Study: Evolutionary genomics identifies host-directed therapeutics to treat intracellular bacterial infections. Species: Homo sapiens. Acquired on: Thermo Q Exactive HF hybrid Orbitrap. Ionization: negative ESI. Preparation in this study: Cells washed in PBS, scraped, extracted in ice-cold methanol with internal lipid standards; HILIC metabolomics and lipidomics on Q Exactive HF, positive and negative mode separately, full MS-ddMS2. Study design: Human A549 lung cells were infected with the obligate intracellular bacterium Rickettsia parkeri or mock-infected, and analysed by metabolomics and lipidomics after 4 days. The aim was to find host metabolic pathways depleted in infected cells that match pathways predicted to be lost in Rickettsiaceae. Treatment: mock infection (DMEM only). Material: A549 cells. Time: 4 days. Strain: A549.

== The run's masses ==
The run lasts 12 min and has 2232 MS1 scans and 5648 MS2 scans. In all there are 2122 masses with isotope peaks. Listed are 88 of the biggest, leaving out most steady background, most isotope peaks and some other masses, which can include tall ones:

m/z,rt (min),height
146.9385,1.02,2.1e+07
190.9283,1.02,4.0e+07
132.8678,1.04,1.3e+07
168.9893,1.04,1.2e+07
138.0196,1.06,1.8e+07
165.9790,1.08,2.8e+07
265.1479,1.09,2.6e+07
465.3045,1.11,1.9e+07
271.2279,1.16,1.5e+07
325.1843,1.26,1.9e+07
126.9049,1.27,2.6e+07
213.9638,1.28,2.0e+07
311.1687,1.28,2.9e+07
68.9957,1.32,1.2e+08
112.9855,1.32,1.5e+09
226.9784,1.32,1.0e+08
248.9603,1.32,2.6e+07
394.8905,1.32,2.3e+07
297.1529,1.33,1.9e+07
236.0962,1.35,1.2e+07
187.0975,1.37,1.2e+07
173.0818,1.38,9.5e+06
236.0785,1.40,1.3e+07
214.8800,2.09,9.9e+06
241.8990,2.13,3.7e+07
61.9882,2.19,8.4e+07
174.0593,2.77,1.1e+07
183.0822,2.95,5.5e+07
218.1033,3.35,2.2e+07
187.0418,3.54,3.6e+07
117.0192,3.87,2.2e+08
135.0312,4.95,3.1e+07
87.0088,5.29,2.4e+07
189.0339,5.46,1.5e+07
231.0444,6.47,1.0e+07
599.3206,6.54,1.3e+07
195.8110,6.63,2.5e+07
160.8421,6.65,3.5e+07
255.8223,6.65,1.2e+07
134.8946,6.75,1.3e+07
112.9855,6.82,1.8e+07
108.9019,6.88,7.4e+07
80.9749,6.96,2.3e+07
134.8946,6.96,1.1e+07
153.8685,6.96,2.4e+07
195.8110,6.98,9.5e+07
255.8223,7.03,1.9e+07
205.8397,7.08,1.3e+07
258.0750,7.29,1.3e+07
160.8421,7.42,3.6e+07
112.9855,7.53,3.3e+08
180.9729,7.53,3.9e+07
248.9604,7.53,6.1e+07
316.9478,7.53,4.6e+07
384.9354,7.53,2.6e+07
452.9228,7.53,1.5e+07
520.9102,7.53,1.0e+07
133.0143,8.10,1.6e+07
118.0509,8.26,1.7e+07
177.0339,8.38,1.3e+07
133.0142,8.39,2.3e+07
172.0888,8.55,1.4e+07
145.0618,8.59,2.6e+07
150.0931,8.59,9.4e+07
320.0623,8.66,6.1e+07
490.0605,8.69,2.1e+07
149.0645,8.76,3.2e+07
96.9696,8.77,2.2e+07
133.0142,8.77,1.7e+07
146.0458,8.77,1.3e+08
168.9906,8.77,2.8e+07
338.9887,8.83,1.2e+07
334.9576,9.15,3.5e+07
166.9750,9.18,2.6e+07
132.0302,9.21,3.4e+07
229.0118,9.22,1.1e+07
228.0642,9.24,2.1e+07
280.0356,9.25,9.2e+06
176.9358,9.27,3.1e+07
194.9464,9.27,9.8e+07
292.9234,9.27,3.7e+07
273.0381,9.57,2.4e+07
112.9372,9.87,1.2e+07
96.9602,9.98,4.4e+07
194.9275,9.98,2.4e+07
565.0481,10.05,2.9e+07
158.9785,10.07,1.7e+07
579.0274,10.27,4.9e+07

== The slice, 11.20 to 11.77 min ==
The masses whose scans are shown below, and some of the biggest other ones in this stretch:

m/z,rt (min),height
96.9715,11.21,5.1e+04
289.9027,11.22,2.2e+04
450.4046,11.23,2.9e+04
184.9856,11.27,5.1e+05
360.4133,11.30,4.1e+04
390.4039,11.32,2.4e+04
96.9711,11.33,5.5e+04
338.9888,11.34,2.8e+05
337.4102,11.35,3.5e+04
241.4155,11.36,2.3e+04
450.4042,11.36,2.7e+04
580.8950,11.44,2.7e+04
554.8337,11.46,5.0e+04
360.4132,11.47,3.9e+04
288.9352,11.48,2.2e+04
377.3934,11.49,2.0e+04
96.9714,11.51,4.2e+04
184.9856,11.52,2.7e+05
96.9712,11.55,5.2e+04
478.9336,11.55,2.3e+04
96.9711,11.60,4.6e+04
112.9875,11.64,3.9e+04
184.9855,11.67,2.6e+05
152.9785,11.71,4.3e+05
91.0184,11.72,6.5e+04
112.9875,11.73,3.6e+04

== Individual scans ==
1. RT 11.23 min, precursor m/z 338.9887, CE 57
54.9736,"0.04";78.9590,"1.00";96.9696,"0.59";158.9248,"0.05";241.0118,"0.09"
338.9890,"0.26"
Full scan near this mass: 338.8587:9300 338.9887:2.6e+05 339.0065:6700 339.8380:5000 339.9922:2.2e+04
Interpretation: C6H13O12P2-; most likely C6H14O12P2 as [M-H]-. No structure assigned. (p = 0.98). Likely class: Organooxygen compounds.
Fragment ions: m/z 338.9890 precursor; m/z 241.0118 C6H10O8P- (loss of H3PO4); m/z 96.9696 H2O4P-; m/z 78.9590 O3P-

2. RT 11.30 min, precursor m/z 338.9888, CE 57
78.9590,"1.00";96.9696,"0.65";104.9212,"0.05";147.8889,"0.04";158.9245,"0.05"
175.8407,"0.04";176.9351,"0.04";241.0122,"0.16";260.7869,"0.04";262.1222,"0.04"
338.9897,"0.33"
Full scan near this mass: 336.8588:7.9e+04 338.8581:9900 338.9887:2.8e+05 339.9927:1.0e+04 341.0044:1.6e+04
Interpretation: C6H13O12P2-; most likely C6H14O12P2 as [M-H]-. No structure assigned. (p = 0.98). Likely class: Organooxygen compounds.
Fragment ions: m/z 338.9897 precursor; m/z 241.0122 C6H10O8P- (loss of H3PO4); m/z 96.9696 H2O4P-; m/z 78.9590 O3P-

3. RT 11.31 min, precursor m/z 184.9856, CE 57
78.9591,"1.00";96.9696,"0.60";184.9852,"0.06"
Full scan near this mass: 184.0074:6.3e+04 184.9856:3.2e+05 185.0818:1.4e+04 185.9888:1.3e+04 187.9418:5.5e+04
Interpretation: C3H6O7P-; most likely C3H7O7P as [M-H]-. No structure assigned. (p = 0.96).
Fragment ions: m/z 184.9852 precursor; m/z 96.9696 H2O4P- (loss of C3H4O3); m/z 78.9591 O3P-
Structure candidates for C3H7O7P [M-H]-, most likely first: 0.14 3-phosphoglyceric acid, O=C(O)C(O)COP(=O)(O)O; 0.07 2-phosphoglyceric acid, O=C(O)C(CO)OP(=O)(O)O; 0.79 something else

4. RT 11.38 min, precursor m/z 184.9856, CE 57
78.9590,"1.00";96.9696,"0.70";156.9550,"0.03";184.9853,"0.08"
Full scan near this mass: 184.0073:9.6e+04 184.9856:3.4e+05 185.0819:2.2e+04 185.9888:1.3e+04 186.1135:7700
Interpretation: C3H6O7P-; most likely C3H7O7P as [M-H]-. No structure assigned. (p = 0.99).
Fragment ions: m/z 184.9853 precursor; m/z 96.9696 H2O4P- (loss of C3H4O3); m/z 78.9590 O3P-

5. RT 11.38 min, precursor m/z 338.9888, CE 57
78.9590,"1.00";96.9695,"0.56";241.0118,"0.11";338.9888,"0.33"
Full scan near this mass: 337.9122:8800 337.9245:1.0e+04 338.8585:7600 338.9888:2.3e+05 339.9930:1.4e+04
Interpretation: C6H13O12P2-; most likely C6H14O12P2 as [M-H]-. No structure assigned. (p = 0.98). Likely class: Organooxygen compounds.
Fragment ions: m/z 338.9888 precursor; m/z 241.0118 C6H10O8P- (loss of H3PO4); m/z 96.9695 H2O4P-; m/z 78.9590 O3P-

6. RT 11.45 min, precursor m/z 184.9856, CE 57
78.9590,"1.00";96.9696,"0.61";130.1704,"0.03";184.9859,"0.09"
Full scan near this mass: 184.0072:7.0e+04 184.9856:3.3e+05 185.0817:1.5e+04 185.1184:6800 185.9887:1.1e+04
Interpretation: C3H6O7P-; most likely C3H7O7P as [M-H]-. No structure assigned. (p = 0.94).
Fragment ions: m/z 184.9859 precursor; m/z 96.9696 H2O4P- (loss of C3H4O3); m/z 78.9590 O3P-
Structure candidates for C3H7O7P [M-H]-, most likely first: 0.14 3-phosphoglyceric acid, O=C(O)C(O)COP(=O)(O)O; 0.07 2-phosphoglyceric acid, O=C(O)C(CO)OP(=O)(O)O; 0.79 something else

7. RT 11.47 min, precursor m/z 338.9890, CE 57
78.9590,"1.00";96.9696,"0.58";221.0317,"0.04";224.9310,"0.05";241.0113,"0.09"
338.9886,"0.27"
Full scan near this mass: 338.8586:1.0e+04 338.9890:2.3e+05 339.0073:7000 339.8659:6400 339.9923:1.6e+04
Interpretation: C6H13O12P2-; most likely C6H14O12P2 as [M-H]-. No structure assigned. (p = 0.99). Likely class: Organooxygen compounds.
Fragment ions: m/z 338.9886 precursor; m/z 241.0113 C6H10O8P- (loss of H3PO4); m/z 96.9696 H2O4P-; m/z 78.9590 O3P-
Structure candidates for C6H14O12P2 [M-H]-, most likely first: 0.25 Fructose 2,6-bisphosphate, O=P(O)(O)OCC1OC(CO)(OP(=O)(O)O)C(O)C1O; 0.14 Fosfructose, O=P(O)(O)OCC1OC(O)(COP(=O)(O)O)C(O)C1O; 0.12 O=P(O)(O)OC1C(O)OC(CO)C(O)C1OP(=O)(O)O; 0.11 1,6-di-O-phosphono-fructose, O=C(COP(=O)(O)O)C(O)C(O)C(O)COP(=O)(O)O; 0.07 Glucose-1,6-diphosphate, O=P(O)(O)OCC1OC(OP(=O)(O)O)C(O)C(O)C1O; 0.31 something else

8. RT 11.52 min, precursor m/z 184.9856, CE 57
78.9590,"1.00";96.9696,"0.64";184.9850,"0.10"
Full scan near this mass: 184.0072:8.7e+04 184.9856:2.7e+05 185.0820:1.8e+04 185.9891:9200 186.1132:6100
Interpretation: C3H6O7P-; most likely C3H7O7P as [M-H]-. No structure assigned. (p = 0.98).
Fragment ions: m/z 184.9850 precursor; m/z 96.9696 H2O4P- (loss of C3H4O3); m/z 78.9590 O3P-
Structure candidates for C3H7O7P [M-H]-, most likely first: 0.06 3-phosphoglyceric acid, O=C(O)C(O)COP(=O)(O)O; 0.06 2-phosphoglyceric acid, O=C(O)C(CO)OP(=O)(O)O; 0.88 something else

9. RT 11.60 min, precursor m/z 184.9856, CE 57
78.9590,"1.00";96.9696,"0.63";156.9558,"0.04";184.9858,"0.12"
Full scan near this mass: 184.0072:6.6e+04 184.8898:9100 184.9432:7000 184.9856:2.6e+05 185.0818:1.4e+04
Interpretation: C3H6O7P-; most likely C3H7O7P as [M-H]-. No structure assigned. (p = 0.99).
Fragment ions: m/z 184.9858 precursor; m/z 96.9696 H2O4P- (loss of C3H4O3); m/z 78.9590 O3P-

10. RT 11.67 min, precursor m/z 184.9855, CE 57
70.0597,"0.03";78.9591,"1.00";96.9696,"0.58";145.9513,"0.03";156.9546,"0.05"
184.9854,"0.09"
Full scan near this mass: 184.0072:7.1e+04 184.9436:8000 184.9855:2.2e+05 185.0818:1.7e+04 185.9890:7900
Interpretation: C3H6O7P-; most likely C3H7O7P as [M-H]-. No structure assigned. (p = 0.99).
Fragment ions: m/z 184.9854 precursor; m/z 156.9546 CH2O7P- (loss of C2H4); m/z 96.9696 H2O4P- (loss of C3H4O3); m/z 78.9591 O3P-

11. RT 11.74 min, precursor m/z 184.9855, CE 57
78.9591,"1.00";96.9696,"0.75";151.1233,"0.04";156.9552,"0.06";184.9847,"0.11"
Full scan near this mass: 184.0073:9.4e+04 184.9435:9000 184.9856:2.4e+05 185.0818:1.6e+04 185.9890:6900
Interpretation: C3H6O7P-; most likely C3H7O7P as [M-H]-. No structure assigned. (p = 0.99).
Fragment ions: m/z 184.9847 precursor; m/z 156.9552 CH2O7P- (loss of C2H4); m/z 96.9696 H2O4P- (loss of C3H4O3); m/z 78.9591 O3P-

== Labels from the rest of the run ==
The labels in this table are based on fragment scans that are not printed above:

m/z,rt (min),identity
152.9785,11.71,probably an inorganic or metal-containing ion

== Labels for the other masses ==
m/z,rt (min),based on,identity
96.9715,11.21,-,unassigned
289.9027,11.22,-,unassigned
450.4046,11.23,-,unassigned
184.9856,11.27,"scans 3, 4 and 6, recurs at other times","probably C3H7O7P [M-H]- (perhaps background, or a peak's tail)"
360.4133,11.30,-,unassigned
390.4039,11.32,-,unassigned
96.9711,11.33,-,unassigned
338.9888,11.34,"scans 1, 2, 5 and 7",probably C6H14O12P2 [M-H]-
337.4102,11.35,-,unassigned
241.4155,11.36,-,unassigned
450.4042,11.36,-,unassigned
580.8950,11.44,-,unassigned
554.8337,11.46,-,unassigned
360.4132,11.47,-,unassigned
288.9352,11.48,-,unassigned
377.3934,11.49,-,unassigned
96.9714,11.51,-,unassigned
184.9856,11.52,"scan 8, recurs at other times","probably C3H7O7P [M-H]- (perhaps background, or a peak's tail)"
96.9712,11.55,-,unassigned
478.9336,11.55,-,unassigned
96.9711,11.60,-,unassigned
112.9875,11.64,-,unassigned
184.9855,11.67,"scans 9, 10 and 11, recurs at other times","probably C3H7O7P [M-H]- (perhaps background, or a peak's tail)"
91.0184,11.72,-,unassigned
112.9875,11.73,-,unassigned